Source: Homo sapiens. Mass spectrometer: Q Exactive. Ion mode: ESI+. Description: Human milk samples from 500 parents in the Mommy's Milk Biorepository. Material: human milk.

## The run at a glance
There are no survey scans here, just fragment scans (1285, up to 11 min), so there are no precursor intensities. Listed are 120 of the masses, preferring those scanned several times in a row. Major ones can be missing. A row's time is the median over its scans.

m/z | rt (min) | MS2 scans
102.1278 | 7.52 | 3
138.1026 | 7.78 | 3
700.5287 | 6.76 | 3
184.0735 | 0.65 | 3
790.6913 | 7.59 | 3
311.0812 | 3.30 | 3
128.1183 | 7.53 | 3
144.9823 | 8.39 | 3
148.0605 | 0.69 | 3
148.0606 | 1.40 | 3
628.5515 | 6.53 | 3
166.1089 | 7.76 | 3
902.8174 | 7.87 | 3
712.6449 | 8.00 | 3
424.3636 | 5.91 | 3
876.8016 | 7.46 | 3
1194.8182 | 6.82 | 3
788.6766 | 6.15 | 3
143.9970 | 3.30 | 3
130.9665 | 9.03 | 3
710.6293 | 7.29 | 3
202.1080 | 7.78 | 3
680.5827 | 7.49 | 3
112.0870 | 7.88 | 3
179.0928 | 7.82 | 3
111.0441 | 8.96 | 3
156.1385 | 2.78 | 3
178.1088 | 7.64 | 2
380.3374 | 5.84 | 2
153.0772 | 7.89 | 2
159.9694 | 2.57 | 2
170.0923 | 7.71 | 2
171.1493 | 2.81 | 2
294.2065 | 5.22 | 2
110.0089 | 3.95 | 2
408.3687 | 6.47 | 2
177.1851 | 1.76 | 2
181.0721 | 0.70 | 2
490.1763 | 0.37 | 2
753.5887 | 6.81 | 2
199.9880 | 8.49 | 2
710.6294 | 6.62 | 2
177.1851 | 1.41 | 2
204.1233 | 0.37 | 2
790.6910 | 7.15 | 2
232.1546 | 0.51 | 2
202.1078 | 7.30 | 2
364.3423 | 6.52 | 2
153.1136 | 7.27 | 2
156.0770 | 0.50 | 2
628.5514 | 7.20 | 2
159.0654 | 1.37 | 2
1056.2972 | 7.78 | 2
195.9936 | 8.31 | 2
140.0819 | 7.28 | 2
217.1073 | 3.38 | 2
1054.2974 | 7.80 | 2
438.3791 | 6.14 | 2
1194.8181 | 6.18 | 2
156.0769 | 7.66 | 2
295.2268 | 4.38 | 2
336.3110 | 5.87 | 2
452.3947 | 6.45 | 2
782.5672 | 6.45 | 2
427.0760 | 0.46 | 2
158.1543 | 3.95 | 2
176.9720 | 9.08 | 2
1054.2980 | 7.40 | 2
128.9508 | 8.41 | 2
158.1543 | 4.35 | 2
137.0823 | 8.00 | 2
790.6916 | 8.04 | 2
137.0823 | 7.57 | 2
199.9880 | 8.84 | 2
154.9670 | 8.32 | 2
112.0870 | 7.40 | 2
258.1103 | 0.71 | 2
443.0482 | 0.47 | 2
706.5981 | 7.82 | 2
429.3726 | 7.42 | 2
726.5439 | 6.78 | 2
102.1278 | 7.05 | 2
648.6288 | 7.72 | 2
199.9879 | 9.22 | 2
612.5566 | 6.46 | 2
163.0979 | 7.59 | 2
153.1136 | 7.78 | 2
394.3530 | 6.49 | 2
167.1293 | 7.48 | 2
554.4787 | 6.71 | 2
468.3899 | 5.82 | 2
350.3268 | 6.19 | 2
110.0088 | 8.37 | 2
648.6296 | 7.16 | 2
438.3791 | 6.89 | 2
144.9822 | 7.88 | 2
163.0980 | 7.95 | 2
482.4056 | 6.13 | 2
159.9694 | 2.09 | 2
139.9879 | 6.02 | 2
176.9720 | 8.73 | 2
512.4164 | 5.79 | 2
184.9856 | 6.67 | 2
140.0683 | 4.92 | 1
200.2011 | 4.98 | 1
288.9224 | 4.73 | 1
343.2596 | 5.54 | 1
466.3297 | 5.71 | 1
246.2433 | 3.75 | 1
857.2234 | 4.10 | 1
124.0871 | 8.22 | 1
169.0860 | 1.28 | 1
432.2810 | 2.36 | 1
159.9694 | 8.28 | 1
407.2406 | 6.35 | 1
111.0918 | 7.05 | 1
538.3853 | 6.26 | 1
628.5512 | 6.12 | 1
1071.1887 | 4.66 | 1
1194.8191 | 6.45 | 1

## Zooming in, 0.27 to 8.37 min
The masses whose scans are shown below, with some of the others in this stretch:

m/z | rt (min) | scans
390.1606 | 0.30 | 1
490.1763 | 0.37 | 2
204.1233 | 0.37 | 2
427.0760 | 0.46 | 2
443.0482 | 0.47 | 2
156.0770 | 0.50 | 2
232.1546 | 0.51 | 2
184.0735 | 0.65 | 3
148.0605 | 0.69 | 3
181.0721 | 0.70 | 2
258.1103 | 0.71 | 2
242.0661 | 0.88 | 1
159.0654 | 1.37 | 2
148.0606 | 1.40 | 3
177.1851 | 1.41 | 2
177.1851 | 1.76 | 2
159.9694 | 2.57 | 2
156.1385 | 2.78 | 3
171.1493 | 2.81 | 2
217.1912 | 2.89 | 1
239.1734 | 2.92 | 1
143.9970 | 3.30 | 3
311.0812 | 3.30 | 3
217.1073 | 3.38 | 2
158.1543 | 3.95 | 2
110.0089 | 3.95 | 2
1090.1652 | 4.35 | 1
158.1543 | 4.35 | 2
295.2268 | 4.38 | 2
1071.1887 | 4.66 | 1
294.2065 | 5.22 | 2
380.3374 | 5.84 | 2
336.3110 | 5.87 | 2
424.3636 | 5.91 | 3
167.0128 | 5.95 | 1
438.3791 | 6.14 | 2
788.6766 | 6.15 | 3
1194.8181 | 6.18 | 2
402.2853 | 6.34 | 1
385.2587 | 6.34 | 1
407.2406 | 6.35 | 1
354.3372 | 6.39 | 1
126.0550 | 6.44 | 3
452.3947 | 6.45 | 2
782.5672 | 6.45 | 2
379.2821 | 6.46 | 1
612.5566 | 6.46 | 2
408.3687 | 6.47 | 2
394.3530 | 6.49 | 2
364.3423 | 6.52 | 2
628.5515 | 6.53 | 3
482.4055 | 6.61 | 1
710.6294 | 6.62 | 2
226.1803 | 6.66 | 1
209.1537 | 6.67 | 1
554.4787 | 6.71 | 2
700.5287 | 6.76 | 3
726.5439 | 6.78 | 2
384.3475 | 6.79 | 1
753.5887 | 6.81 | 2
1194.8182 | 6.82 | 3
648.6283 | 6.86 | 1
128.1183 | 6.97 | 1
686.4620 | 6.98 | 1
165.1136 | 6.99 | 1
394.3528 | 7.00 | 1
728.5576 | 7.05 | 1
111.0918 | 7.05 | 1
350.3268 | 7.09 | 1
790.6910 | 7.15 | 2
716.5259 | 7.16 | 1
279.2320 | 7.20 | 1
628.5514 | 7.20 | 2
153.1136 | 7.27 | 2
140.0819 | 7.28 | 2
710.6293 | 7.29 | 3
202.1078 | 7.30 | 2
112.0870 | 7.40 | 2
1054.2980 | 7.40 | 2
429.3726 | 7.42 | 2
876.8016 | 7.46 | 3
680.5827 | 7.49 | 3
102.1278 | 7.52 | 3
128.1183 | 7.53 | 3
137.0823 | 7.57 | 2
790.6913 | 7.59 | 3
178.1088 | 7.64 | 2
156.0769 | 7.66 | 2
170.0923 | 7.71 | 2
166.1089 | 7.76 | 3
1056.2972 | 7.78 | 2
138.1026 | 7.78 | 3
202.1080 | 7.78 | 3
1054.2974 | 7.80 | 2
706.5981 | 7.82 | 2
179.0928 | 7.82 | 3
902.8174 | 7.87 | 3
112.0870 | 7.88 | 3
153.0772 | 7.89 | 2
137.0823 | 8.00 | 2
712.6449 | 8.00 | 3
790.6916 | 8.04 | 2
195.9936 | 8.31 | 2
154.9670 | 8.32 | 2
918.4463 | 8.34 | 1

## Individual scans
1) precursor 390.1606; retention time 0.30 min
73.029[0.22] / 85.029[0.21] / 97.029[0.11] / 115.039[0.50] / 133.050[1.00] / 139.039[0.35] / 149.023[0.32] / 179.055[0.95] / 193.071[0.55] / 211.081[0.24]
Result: By mass alone: 139.039 C7H7O3+, 133.050 C5H9O4+, 115.039 C5H7O3+, 97.029 C5H5O2+, 85.029 C4H5O2+, 73.029 C3H5O2+.

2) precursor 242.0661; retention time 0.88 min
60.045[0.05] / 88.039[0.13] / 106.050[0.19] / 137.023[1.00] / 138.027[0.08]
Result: [M+H]+ of C10H11NO6; best candidate, uncertain: N-(2,3-Dihydroxybenzoyl)-serine, O=C(NC(CO)C(=O)O)c1cccc(O)c1O.
Chance of each structure for C10H11NO6 [M+H]+: N-(2,3-Dihydroxybenzoyl)-serine, O=C(NC(CO)C(=O)O)c1cccc(O)c1O: 0.52; 2-[(2,4-dihydroxybenzoyl)amino]-3-hydroxypropanoic acid, O=C(NC(CO)C(=O)O)c1ccc(O)cc1O: 0.14; 2-[(2,6-dihydroxybenzoyl)amino]-3-hydroxypropanoic acid, O=C(NC(CO)C(=O)O)c1c(O)cccc1O: 0.07; none of these: 0.27
Peak assignments: 60.045 = C2H6NO+; 88.039 = C3H6NO2+; 106.050 = C3H8NO3+; 137.023 = C7H5O3+

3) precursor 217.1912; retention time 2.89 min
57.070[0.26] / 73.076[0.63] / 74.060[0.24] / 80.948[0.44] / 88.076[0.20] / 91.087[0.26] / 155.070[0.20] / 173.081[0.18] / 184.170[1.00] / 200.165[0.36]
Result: C11H25N2O2+; most likely C11H24N2O2 as [M+H]+. No structure assigned.

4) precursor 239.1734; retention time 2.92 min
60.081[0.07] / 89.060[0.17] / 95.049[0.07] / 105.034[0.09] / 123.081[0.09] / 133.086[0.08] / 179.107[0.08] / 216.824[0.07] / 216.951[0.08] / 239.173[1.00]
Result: Appears at about the same time as scan 3, and the two masses fit one molecule, C11H24N2O2, as [M+H]+ there and [M+Na]+ here. The ion is then C11H24N2NaO2+.

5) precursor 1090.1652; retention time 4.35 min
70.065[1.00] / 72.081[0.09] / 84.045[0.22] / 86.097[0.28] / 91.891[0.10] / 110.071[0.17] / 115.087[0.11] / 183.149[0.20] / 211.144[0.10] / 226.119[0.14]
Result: By mass alone: 115.087 C5H11N2O+, 110.071 C5H8N3+, 86.097 C5H12N+, 84.045 C4H6NO+, 72.081 C4H10N+, 70.065 C4H8N+.

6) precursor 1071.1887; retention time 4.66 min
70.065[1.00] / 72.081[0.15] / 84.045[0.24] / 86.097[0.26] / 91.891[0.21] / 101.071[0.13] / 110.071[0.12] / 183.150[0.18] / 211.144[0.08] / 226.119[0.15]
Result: By mass alone: 110.071 C5H8N3+, 101.071 C4H9N2O+, 86.097 C5H12N+, 84.045 C4H6NO+, 72.081 C4H10N+, 70.065 C4H8N+.

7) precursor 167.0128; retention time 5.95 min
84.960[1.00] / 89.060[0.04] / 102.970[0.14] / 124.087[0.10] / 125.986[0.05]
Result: Reads as calcium adduct ion (CaC5H7N2O2+).

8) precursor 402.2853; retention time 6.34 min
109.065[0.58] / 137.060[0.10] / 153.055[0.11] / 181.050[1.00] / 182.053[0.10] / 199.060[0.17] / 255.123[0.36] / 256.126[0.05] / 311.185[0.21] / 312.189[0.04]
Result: C21H40NO6+; most likely C21H36O6 as [M+NH4]+. No structure assigned.
Chance of each structure for C21H36O6 [M+NH4]+: tributyl cyclohexane-1,2,4-tricarboxylate, CCCCOC(=O)C1CCC(C(=O)OCCCC)C(C(=O)OCCCC)C1: 0.22; tributyl cyclohexane-1,2,3-tricarboxylate, CCCCOC(=O)C1CCCC(C(=O)OCCCC)C1C(=O)OCCCC: 0.13; tributyl cyclohexane-1,3,5-tricarboxylate, CCCCOC(=O)C1CC(C(=O)OCCCC)CC(C(=O)OCCCC)C1: 0.11; tris(2-methylpropyl) cyclohexane-1,2,3-tricarboxylate, CC(C)COC(=O)C1CCCC(C(=O)OCC(C)C)C1C(=O)OCC(C)C: 0.09; tris(2-methylpropyl) cyclohexane-1,3,5-tricarboxylate, CC(C)COC(=O)C1CC(C(=O)OCC(C)C)CC(C(=O)OCC(C)C)C1: 0.07; none of these: 0.38
Peak assignments: 109.065 = C7H9O+; 137.060 = C8H9O2+; 153.055 = C8H9O3+; 181.050 = C9H9O4+; 199.060 = C9H11O5+

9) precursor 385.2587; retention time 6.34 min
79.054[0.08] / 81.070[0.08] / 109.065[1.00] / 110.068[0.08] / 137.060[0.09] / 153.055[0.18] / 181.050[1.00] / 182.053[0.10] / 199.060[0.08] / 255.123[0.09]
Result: Appears at about the same time as scan 8, and together they fit one molecule, C21H36O6, as [M+NH4]+ there and [M+H]+ here. The ion is then C21H37O6+.
Chance of each structure for C21H36O6 [M+H]+: tributyl cyclohexane-1,2,3-tricarboxylate, CCCCOC(=O)C1CCCC(C(=O)OCCCC)C1C(=O)OCCCC: 0.22; tributyl cyclohexane-1,2,4-tricarboxylate, CCCCOC(=O)C1CCC(C(=O)OCCCC)C(C(=O)OCCCC)C1: 0.15; tris(2-methylpropyl) cyclohexane-1,2,3-tricarboxylate, CC(C)COC(=O)C1CCCC(C(=O)OCC(C)C)C1C(=O)OCC(C)C: 0.09; tributyl cyclohexane-1,3,5-tricarboxylate, CCCCOC(=O)C1CC(C(=O)OCCCC)CC(C(=O)OCCCC)C1: 0.06; tris(2-methylpropyl) cyclohexane-1,2,4-tricarboxylate, CC(C)COC(=O)C1CCC(C(=O)OCC(C)C)C(C(=O)OCC(C)C)C1: 0.06; none of these: 0.42
Peak assignments: 79.054 = C6H7+; 81.070 = C6H9+; 109.065 = C7H9O+; 137.060 = C8H9O2+; 153.055 = C8H9O3+; 181.050 = C9H9O4+; 199.060 = C9H11O5+; 255.123 = C13H19O5+

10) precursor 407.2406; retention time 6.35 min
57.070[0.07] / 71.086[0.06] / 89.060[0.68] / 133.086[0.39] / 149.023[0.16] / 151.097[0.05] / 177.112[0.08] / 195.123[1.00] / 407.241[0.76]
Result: Appears at about the same time as scan 8, and the two masses fit one molecule, C21H36O6, as [M+NH4]+ there and [M+Na]+ here. The ion is then C21H36NaO6+.
Peak assignments: 57.070 = C4H9+; 71.086 = C5H11+; 149.023 = C8H5O3+; 151.097 = C6H15O4+; 195.123 = C8H19O5+; 407.241 = C21H36NaO6+ precursor

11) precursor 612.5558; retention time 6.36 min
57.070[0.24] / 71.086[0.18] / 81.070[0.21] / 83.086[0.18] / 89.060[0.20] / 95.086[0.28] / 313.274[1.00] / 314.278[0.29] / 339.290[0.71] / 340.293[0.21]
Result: C37H74NO5+; most likely C37H70O5 as [M+NH4]+. No structure assigned. Likely class: Glycerolipids.
Peak assignments: 57.070 = C4H9+; 71.086 = C5H11+; 81.070 = C6H9+; 83.086 = C6H11+; 95.086 = C7H11+; 313.274 = C19H37O3+; 339.290 = C21H39O3+

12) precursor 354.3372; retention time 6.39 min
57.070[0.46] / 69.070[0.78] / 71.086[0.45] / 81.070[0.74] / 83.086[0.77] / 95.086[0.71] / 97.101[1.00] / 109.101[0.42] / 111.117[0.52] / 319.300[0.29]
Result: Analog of FA 22:1 amide; mass difference +15.9949, +O. (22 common, 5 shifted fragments) Likely C22H43NO2, observed as [M+H]+. Treat the relationship as a lead only.
Peak assignments: 57.070 = C4H9+; 69.070 = C5H9+; 71.086 = C5H11+; 81.070 = C6H9+; 83.086 = C6H11+; 95.086 = C7H11+; 97.101 = C7H13+; 109.101 = C8H13+; 111.117 = C8H15+; 319.300 = C22H39O+

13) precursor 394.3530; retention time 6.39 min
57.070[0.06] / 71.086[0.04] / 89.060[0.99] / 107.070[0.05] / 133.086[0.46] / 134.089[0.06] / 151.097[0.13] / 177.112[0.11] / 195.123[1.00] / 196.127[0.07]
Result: C21H48NO5+; most likely C21H44O5 as [M+NH4]+. No structure assigned. Likely class: Organooxygen compounds.
Chance of each structure for C21H44O5 [M+NH4]+: 2-[2-[2-(2-tridecoxyethoxy)ethoxy]ethoxy]ethanol, CCCCCCCCCCCCCOCCOCCOCCOCCO: 0.13; 2-[2-[2-(2-tridecan-7-yloxyethoxy)ethoxy]ethoxy]ethanol, CCCCCCC(CCCCCC)OCCOCCOCCOCCO: 0.06; CCCCCCCCCCCC(C)OCCOCCOCCOCCO (in silico): 0.04; none of these: 0.77
Peak assignments: 57.070 = C4H9+; 71.086 = C5H11+; 107.070 = C4H11O3+; 151.097 = C6H15O4+; 195.123 = C8H19O5+

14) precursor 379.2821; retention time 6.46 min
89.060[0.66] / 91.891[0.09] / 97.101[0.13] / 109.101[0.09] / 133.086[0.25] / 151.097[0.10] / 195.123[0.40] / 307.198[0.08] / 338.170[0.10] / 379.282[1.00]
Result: C21H40NaO4+; most likely C21H40O4 as [M+Na]+. No structure assigned.
Peak assignments: 97.101 = C7H13+; 109.101 = C8H13+; 151.097 = C6H15O4+; 379.282 = C21H40NaO4+ precursor

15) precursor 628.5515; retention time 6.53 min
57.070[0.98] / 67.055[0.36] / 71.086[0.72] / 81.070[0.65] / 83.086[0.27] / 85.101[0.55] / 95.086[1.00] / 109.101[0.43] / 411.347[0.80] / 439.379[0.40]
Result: triacylglycerol; TG 34:0; C37H70O6; [M+NH4]+. Sum composition; the individual chains are not resolved.
Peak assignments: 57.070 = C4H9+; 67.055 = C5H7+; 71.086 = C5H11+; 81.070 = C6H9+; 83.086 = C6H11+; 85.101 = C6H13+; 95.086 = C7H11+; 109.101 = C8H13+; 411.347 = C25H47O4+; 439.379 = C27H51O4+

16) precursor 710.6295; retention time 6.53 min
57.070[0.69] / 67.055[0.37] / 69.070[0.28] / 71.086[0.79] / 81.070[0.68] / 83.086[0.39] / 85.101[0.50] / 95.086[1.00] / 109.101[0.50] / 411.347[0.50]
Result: Composition C43H84NO6+; not identified further.
Peak assignments: 57.070 = C4H9+; 67.055 = C5H7+; 69.070 = C5H9+; 71.086 = C5H11+; 81.070 = C6H9+; 83.086 = C6H11+; 85.101 = C6H13+; 95.086 = C7H11+; 109.101 = C8H13+; 411.347 = C25H47O4+

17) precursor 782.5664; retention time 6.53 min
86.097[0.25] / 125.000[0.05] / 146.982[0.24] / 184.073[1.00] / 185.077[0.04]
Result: Composition C42H82NNaO8P+; not identified further.
Peak assignments: 86.097 = C5H12N+; 146.982 = C2H5NaO4P+

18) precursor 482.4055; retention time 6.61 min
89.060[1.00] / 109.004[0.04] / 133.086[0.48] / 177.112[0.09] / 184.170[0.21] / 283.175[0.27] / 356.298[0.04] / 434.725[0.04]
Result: Composition C25H56NO7+; not identified further. Likely class: Organooxygen compounds.
Peak assignments: 184.170 = C11H22NO+; 283.175 = C12H27O7+

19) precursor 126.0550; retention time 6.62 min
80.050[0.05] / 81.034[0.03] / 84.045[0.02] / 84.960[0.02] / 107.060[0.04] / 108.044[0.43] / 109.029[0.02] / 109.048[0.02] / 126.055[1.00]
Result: Composition C6H8NO2+; not identified further.
Peak assignments: 80.050 = C5H6N+; 81.034 = C5H5O+; 84.045 = C4H6NO+; 108.044 = C6H6NO+; 109.029 = C6H5O2+; 126.055 = C6H8NO2+ precursor

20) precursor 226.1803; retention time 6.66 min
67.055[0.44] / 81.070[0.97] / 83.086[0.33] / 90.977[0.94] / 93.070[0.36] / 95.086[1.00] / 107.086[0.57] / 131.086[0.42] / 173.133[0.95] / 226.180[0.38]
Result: Composition C13H24NO2+; not identified further.
Peak assignments: 67.055 = C5H7+; 81.070 = C6H9+; 83.086 = C6H11+; 93.070 = C7H9+; 95.086 = C7H11+; 107.086 = C8H11+; 131.086 = C10H11+; 173.133 = C13H17+; 226.180 = C13H24NO2+ precursor

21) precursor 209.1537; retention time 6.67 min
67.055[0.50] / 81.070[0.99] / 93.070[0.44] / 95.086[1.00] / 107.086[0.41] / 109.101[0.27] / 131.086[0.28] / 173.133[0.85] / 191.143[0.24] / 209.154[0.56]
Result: Composition C13H21O2+; not identified further.
Peak assignments: 67.055 = C5H7+; 81.070 = C6H9+; 93.070 = C7H9+; 95.086 = C7H11+; 107.086 = C8H11+; 109.101 = C8H13+; 131.086 = C10H11+; 173.133 = C13H17+; 191.143 = C13H19O+; 209.154 = C13H21O2+ precursor

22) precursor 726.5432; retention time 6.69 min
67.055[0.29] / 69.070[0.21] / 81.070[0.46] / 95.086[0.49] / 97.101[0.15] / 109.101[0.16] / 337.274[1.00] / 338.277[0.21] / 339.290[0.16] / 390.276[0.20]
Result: Composition C41H77NO7P+; not identified further. Likely class: Glycerophospholipids.
Peak assignments: 67.055 = C5H7+; 69.070 = C5H9+; 81.070 = C6H9+; 95.086 = C7H11+; 97.101 = C7H13+; 109.101 = C8H13+; 337.274 = C21H37O3+; 339.290 = C21H39O3+; 390.276 = C20H41NO4P+

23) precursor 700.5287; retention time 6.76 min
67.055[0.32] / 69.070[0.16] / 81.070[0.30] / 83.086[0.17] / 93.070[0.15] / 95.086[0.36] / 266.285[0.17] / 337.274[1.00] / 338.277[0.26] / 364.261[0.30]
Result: Composition C39H75NO7P+; not identified further. Likely class: Glycerophospholipids.
Peak assignments: 67.055 = C5H7+; 69.070 = C5H9+; 81.070 = C6H9+; 83.086 = C6H11+; 93.070 = C7H9+; 95.086 = C7H11+; 266.285 = C18H36N+; 337.274 = C21H37O3+; 364.261 = C18H39NO4P+

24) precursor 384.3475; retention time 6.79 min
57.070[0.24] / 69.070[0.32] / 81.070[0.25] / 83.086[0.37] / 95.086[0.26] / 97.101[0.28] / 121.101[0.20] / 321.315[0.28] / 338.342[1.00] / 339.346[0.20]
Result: C23H46NO3+; most likely C23H45NO3 as [M+H]+. No structure assigned.
Peak assignments: 57.070 = C4H9+; 69.070 = C5H9+; 81.070 = C6H9+; 83.086 = C6H11+; 95.086 = C7H11+; 97.101 = C7H13+; 121.101 = C9H13+; 321.315 = C22H41O+; 338.342 = C22H44NO+

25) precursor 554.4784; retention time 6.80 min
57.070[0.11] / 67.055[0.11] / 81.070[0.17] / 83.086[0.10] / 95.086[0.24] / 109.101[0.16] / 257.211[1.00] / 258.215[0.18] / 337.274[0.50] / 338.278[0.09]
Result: Level 3: DG 12:0_18:2 | C33H60O5 | [M+NH4]+.
Peak assignments: 57.070 = C4H9+; 67.055 = C5H7+; 81.070 = C6H9+; 83.086 = C6H11+; 95.086 = C7H11+; 109.101 = C8H13+; 257.211 = C15H29O3+; 337.274 = C21H37O3+

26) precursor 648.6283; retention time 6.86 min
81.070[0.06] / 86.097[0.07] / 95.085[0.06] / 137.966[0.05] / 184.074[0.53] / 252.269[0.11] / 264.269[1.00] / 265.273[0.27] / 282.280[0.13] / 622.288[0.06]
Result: [M+H]+ of Cer 18:1;O2/24:1, C42H81NO3 (rule-based lipid annotation).
Peak assignments: 81.070 = C6H9+; 95.085 = C7H11+; 252.269 = C17H34N+; 264.269 = C18H34N+; 282.280 = C18H36NO+

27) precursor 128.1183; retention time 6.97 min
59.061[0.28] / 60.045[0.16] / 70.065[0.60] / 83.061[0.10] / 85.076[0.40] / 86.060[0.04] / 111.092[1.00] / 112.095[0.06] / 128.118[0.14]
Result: Composition C6H14N3+; not identified further.
Chance of each structure for C6H13N3 [M+H]+: 2-(2-methyl-4,5-dihydroimidazol-1-yl)ethanamine, CC1=NCCN1CCN: 0.10; none of these: 0.90
Peak assignments: 59.061 = C2H7N2+; 70.065 = C4H8N+; 83.061 = C4H7N2+; 85.076 = C4H9N2+; 111.092 = C6H11N2+; 128.118 = C6H14N3+ precursor

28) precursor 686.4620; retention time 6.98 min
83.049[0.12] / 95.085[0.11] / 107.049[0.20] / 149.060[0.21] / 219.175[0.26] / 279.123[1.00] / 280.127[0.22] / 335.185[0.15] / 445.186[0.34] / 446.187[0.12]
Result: C40H64NO8+; most likely C40H60O8 as [M+NH4]+. No structure assigned.
Chance of each structure for C40H60O8 [M+NH4]+: CC(C)(C)c1cc(CCC(=O)OCC2(COC(=O)CCc3cc(C(C)(C)C)c(O)c(C(C)(C)C)c3)COCOC2)cc(C(C)(C)C)c1O (in silico): 0.19; CC(COC=O)(COC(=O)CCc1cc(C(C)(C)C)c(O)c(C(C)(C)C)c1)COC(=O)CCc1cc(C(C)(C)C)c(O)c(C(C)(C)C)c1: 0.05; none of these: 0.76
Peak assignments: 83.049 = C5H7O+; 95.085 = C7H11+; 107.049 = C7H7O+; 149.060 = C9H9O2+; 219.175 = C15H23O+; 279.123 = C15H19O5+; 335.185 = C19H27O5+; 445.186 = C24H29O8+

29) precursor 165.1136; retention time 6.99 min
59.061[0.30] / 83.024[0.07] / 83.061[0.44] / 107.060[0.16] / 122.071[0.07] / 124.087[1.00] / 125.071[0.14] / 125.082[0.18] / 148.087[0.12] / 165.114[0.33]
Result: Composition C8H13N4+; not identified further.
Peak assignments: 59.061 = C2H7N2+; 83.061 = C4H7N2+; 107.060 = C6H7N2+; 122.071 = C6H8N3+; 124.087 = C6H10N3+; 125.082 = C5H9N4+; 148.087 = C8H10N3+; 165.114 = C8H13N4+ precursor

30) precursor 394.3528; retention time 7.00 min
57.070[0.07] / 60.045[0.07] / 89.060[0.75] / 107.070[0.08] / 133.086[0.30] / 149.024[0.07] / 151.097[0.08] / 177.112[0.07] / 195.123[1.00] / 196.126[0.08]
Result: C21H48NO5+; most likely C21H44O5 as [M+NH4]+. No structure assigned.
Chance of each structure for C21H44O5 [M+NH4]+: 2-[2-[2-(2-tridecoxyethoxy)ethoxy]ethoxy]ethanol, CCCCCCCCCCCCCOCCOCCOCCOCCO: 0.13; 2-[2-[2-(2-tridecan-7-yloxyethoxy)ethoxy]ethoxy]ethanol, CCCCCCC(CCCCCC)OCCOCCOCCOCCO: 0.06; CCCCCCCCCCCC(C)OCCOCCOCCOCCO (in silico): 0.04; none of these: 0.77
Peak assignments: 57.070 = C4H9+; 107.070 = C4H11O3+; 151.097 = C6H15O4+; 195.123 = C8H19O5+

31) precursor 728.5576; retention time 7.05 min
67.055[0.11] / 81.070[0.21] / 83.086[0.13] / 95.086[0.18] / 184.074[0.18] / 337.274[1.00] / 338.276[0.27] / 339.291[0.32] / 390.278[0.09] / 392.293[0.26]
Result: Composition C41H79NO7P+; not identified further.
Peak assignments: 67.055 = C5H7+; 81.070 = C6H9+; 83.086 = C6H11+; 95.086 = C7H11+; 184.074 = C5H15NO4P+; 337.274 = C21H37O3+; 390.278 = C20H41NO4P+; 392.293 = C20H43NO4P+

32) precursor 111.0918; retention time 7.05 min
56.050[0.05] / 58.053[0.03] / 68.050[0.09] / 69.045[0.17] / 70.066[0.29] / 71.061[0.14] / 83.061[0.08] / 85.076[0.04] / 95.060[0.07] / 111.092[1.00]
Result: Composition C6H11N2+; not identified further.
Peak assignments: 56.050 = C3H6N+; 68.050 = C4H6N+; 69.045 = C3H5N2+; 70.066 = C4H8N+; 71.061 = C3H7N2+; 83.061 = C4H7N2+; 85.076 = C4H9N2+; 95.060 = C5H7N2+; 111.092 = C6H11N2+ precursor

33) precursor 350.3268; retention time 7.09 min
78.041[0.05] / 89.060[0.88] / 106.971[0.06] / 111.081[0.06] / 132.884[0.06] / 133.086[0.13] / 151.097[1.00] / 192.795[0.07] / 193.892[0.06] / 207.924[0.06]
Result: C19H44NO4+; most likely C19H40O4 as [M+NH4]+. No structure assigned.
Chance of each structure for C19H40O4 [M+NH4]+: 2-[2-(2-tridecoxyethoxy)ethoxy]ethanol, CCCCCCCCCCCCCOCCOCCOCCO: 0.50; 2-[2-(2-tridecan-2-yloxyethoxy)ethoxy]ethanol, CCCCCCCCCCCC(C)OCCOCCOCCO: 0.09; none of these: 0.41
Peak assignments: 111.081 = C7H11O+; 151.097 = C6H15O4+

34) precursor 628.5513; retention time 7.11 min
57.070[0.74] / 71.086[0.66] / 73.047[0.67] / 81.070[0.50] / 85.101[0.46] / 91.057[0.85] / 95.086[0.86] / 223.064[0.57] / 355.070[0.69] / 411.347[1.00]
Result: Level 3: TG 34:0 | C37H70O6 | [M+NH4]+. Only the total of carbons and double bonds is known.
Peak assignments: 57.070 = C4H9+; 71.086 = C5H11+; 81.070 = C6H9+; 85.101 = C6H13+; 95.086 = C7H11+; 411.347 = C25H47O4+

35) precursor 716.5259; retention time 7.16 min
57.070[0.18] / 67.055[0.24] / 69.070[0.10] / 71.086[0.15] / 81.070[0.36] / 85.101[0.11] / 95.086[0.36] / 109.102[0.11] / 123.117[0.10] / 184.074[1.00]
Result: Composition C39H75NO8P+; not identified further.
Peak assignments: 57.070 = C4H9+; 67.055 = C5H7+; 69.070 = C5H9+; 71.086 = C5H11+; 81.070 = C6H9+; 85.101 = C6H13+; 95.086 = C7H11+; 109.102 = C8H13+; 123.117 = C9H15+; 184.074 = C5H15NO4P+

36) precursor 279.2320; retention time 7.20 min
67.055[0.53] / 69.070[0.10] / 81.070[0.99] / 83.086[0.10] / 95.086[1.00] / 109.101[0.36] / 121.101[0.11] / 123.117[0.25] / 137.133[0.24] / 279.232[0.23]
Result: Composition C18H31O2+; not identified further. Likely class: Fatty Acyls.
Peak assignments: 67.055 = C5H7+; 69.070 = C5H9+; 81.070 = C6H9+; 83.086 = C6H11+; 95.086 = C7H11+; 109.101 = C8H13+; 121.101 = C9H13+; 123.117 = C9H15+; 137.133 = C10H17+; 279.232 = C18H31O2+ precursor

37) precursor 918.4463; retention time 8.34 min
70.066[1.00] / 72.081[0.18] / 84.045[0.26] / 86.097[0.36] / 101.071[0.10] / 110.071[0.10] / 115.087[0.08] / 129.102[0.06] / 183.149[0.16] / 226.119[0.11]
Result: By mass alone: 129.102 C6H13N2O+, 115.087 C5H11N2O+, 110.071 C5H8N3+, 101.071 C4H9N2O+, 86.097 C5H12N+, 84.045 C4H6NO+, 72.081 C4H10N+, 70.066 C4H8N+.

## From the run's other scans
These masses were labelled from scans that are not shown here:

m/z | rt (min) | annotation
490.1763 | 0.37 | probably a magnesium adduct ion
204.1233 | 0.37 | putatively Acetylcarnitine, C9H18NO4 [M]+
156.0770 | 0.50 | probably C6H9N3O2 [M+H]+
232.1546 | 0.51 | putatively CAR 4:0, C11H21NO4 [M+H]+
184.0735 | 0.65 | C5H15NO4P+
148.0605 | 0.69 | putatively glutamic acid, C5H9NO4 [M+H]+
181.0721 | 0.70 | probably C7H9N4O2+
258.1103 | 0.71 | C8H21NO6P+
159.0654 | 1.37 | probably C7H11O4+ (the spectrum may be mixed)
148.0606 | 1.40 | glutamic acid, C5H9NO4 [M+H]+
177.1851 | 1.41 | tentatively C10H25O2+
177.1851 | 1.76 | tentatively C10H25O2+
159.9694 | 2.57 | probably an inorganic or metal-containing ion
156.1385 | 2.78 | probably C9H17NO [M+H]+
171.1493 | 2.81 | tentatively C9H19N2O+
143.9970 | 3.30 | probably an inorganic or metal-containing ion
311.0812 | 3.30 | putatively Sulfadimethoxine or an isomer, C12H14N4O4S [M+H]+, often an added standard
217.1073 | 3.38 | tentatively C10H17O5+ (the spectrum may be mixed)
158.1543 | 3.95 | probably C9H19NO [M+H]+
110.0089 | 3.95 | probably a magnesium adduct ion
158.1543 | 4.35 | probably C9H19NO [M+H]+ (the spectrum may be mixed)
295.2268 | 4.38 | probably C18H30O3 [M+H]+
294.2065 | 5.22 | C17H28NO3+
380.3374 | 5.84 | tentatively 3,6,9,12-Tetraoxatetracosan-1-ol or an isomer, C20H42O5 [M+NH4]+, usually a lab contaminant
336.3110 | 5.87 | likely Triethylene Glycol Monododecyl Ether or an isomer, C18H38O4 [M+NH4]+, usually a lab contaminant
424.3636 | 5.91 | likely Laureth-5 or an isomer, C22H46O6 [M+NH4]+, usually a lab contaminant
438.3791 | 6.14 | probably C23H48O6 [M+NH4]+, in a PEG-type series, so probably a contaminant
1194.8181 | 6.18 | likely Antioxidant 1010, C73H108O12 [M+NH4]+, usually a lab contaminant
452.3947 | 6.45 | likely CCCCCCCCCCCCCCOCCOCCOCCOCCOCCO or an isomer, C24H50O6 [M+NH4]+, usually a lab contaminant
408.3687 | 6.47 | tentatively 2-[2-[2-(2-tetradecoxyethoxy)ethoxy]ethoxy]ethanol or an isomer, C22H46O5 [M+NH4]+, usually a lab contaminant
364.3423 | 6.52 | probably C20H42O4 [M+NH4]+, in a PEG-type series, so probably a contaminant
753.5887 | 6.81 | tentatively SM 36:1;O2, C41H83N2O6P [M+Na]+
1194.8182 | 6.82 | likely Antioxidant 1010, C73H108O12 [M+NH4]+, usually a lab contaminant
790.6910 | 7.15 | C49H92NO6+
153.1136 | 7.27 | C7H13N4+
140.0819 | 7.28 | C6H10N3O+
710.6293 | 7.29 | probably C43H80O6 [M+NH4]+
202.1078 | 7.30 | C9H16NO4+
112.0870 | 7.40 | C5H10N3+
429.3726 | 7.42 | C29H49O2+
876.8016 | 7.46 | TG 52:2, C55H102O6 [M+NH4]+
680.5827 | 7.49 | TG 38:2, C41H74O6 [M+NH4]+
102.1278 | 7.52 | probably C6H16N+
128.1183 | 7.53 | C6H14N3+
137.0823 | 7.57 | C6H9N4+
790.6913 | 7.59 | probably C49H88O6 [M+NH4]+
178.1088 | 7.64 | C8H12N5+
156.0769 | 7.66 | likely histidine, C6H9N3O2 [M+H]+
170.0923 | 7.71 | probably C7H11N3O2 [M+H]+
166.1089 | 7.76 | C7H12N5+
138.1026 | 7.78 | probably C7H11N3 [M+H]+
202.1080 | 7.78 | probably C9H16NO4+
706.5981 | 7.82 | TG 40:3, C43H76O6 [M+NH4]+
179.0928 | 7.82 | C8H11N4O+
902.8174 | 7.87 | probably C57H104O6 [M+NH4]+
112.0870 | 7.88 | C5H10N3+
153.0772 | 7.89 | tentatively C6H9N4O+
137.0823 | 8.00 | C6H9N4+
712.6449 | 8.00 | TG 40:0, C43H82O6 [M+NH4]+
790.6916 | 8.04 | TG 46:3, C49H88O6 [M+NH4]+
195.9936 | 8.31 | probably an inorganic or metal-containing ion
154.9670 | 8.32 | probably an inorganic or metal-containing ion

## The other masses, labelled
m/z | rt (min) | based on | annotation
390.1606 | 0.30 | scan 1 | not assigned
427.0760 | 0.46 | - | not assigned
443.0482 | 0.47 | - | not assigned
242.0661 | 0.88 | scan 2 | tentatively N-(2,3-Dihydroxybenzoyl)-serine, C10H11NO6 [M+H]+
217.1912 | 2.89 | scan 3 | probably C11H24N2O2 [M+H]+
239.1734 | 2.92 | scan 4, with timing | probably [M+Na]+ of the molecule that gives 217.1912 (C11H24N2O2)
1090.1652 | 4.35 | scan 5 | not assigned
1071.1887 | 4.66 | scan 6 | not assigned
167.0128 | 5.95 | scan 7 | probably a calcium adduct ion
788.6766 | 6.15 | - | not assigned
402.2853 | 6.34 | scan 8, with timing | probably [M+NH4]+ of the molecule that gives 385.2587 (C21H36O6)
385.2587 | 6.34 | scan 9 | probably C21H36O6 [M+H]+
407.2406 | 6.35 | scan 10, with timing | probably [M+Na]+ of the molecule that gives 385.2587 (C21H36O6)
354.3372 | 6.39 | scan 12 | probably C22H43NO2 [M+H]+
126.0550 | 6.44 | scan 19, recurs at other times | C6H8NO2+ (perhaps background, or a peak's tail)
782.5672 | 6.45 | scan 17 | C42H82NNaO8P+
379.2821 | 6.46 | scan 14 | probably C21H40O4 [M+Na]+
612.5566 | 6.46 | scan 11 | probably C37H70O5 [M+NH4]+
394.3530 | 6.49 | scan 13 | probably C21H44O5 [M+NH4]+, in a PEG-type series, so probably a contaminant
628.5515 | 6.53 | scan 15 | TG 34:0, C37H70O6 [M+NH4]+
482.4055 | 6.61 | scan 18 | C25H56NO7+, in a PEG-type series, so probably a contaminant
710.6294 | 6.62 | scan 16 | C43H84NO6+
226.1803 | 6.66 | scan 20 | C13H24NO2+
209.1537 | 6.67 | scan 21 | C13H21O2+
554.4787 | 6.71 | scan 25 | DG 12:0_18:2, C33H60O5 [M+NH4]+
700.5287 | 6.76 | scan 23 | C39H75NO7P+
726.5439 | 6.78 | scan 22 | C41H77NO7P+
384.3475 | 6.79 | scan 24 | probably C23H45NO3 [M+H]+
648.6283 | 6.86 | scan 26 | Cer 18:1;O2/24:1, C42H81NO3 [M+H]+
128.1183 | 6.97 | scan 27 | C6H14N3+
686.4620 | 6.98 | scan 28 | probably C40H60O8 [M+NH4]+
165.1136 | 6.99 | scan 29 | C8H13N4+
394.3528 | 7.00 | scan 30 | probably C21H44O5 [M+NH4]+, in a PEG-type series, so probably a contaminant
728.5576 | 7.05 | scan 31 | C41H79NO7P+
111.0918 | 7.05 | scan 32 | C6H11N2+
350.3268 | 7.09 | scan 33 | probably C19H40O4 [M+NH4]+, in a PEG-type series, so probably a contaminant
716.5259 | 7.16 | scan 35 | C39H75NO8P+
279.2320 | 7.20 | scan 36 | C18H31O2+
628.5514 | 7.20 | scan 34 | TG 34:0, C37H70O6 [M+NH4]+
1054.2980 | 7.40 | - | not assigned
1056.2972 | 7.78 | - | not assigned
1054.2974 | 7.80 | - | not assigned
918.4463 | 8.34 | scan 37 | not assigned

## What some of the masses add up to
- At 2.89 min, 2 masses probably come from one molecule, C11H24N2O2: 217.1912 [M+H]+ and 239.1734 [M+Na]+.
- At 6.34 min, 3 masses probably come from one molecule, C21H36O6: 385.2587 [M+H]+, 407.2406 [M+Na]+ and 402.2853 [M+NH4]+.